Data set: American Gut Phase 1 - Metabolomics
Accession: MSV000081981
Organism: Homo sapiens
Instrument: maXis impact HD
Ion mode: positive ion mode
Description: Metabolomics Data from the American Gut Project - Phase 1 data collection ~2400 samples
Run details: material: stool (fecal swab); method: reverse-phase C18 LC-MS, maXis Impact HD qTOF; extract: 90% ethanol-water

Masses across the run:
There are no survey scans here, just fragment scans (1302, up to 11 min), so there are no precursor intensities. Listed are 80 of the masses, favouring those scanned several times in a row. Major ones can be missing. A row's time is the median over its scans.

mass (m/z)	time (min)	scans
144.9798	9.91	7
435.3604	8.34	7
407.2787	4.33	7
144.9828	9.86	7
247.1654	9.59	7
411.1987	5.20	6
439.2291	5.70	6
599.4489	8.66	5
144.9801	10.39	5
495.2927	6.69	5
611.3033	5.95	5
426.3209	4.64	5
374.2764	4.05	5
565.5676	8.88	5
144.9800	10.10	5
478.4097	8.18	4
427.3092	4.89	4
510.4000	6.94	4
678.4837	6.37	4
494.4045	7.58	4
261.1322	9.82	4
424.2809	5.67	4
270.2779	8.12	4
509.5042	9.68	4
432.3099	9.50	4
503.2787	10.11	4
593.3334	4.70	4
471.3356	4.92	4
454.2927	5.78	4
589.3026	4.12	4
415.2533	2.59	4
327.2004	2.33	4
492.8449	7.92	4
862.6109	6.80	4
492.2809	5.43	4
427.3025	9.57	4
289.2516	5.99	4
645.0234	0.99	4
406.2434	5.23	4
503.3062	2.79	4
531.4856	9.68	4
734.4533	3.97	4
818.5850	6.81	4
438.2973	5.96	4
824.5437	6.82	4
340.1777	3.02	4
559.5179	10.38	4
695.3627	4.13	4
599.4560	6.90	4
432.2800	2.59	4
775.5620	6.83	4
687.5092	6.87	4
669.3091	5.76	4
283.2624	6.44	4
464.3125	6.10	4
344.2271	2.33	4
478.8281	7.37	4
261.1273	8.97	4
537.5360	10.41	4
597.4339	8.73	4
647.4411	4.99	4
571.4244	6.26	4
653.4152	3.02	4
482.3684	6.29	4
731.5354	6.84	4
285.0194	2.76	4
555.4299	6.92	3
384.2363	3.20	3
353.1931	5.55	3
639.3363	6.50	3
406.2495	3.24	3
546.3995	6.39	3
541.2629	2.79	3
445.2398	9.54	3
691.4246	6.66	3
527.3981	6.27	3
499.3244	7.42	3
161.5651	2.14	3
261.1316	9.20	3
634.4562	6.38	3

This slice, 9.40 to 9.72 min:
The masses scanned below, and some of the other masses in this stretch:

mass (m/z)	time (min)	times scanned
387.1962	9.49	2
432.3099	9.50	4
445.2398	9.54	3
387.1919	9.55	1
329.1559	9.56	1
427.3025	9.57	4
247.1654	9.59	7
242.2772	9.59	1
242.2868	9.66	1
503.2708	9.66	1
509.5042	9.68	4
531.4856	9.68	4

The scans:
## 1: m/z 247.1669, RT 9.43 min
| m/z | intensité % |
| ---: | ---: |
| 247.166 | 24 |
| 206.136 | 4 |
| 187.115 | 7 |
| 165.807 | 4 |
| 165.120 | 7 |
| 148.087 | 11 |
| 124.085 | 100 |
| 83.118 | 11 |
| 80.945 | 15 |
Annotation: Best ion formula, uncertain: C12H19N6+. A better scan would help confirm this. Much of the strong signal is not assigned to this ion.

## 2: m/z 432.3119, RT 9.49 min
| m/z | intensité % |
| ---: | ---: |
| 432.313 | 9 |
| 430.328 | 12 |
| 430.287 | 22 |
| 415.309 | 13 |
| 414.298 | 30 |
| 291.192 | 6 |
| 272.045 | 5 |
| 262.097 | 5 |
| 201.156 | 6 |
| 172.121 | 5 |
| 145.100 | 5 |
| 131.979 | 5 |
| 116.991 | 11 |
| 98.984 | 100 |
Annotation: Best ion formula, uncertain: C26H42NO4+. Much of the strong signal is not assigned to this ion.

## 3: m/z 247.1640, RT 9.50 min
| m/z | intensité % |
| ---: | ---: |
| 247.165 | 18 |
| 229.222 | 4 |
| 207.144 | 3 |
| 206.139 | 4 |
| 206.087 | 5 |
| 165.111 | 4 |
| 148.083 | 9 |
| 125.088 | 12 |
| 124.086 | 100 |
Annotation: Best ion formula, uncertain: C11H23N2O4+. A better scan would help confirm this. Much of the strong signal is not assigned to this ion.

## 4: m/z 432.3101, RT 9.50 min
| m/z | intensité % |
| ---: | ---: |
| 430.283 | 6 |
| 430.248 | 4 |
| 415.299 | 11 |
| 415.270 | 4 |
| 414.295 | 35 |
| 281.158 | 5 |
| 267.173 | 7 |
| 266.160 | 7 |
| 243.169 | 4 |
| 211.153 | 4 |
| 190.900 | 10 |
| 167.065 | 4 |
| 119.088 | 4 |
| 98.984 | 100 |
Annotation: Best ion formula, uncertain: C26H42NO4+. A better scan would help confirm this. Much of the strong signal is not assigned to this ion.

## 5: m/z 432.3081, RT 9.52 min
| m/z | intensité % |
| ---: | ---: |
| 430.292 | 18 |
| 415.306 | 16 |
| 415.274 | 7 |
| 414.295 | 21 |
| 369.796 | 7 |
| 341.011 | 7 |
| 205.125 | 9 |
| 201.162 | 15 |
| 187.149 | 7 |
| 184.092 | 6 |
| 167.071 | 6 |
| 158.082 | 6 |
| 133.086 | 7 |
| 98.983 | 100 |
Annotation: Best ion formula, uncertain: C26H42NO4+. A better scan would help confirm this. Much of the strong signal is not assigned to this ion.

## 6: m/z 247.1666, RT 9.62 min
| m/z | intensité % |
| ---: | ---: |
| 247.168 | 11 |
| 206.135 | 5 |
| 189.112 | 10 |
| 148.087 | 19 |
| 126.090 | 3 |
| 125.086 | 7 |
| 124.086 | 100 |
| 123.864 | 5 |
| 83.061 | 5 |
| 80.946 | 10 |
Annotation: Best ion formula, uncertain: C12H19N6+.
Fragment ions: 83.061 C4H7N2+ loss of C8H12N4; 124.086 C6H10N3+ loss of C6H9N3; 148.087 C8H10N3+ loss of C4H9N3; 247.168 C12H19N6+ (precursor)

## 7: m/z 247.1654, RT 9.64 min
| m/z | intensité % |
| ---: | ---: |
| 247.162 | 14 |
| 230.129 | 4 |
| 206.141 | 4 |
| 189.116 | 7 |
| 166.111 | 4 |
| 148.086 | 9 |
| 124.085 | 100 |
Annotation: Best ion formula, uncertain: C12H19N6+. A better scan would help confirm this. Much of the strong signal is not assigned to this ion.

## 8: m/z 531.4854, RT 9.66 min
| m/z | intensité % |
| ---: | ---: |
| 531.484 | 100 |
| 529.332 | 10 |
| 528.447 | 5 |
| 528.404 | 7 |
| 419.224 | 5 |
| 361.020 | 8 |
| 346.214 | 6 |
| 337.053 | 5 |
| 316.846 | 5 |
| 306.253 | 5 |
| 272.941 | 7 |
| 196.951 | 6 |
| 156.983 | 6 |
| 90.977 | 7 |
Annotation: Best ion formula, uncertain: C32H64N2NaO2+. This ion alone may not settle the call.

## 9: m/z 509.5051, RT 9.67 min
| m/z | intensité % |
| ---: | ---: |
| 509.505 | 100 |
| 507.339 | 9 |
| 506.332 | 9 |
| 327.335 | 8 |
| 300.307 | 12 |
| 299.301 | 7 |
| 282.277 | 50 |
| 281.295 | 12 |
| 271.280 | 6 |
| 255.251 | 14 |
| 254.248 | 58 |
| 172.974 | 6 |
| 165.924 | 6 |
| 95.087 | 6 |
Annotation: Best ion formula, uncertain: C32H65N2O2+. A better scan would help confirm this.

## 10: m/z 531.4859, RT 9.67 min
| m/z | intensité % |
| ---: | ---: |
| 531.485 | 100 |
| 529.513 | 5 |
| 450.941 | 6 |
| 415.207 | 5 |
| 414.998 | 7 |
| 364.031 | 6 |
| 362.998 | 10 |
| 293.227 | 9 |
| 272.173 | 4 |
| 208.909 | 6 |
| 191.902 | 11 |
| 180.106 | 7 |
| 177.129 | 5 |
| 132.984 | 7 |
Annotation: Ion formula C32H64N2NaO2+; adduct and structure open. This ion alone may not settle the call.

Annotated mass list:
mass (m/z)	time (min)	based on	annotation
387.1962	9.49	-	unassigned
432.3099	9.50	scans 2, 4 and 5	tentatively C26H42NO4+ (the spectrum may be mixed)
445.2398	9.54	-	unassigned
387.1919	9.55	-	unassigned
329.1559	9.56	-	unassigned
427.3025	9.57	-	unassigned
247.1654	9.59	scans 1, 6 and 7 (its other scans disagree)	tentatively C12H19N6+ (the spectrum may be mixed)
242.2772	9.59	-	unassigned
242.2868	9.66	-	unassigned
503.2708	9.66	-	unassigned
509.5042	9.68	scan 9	tentatively C32H65N2O2+
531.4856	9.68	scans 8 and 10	tentatively C32H64N2NaO2+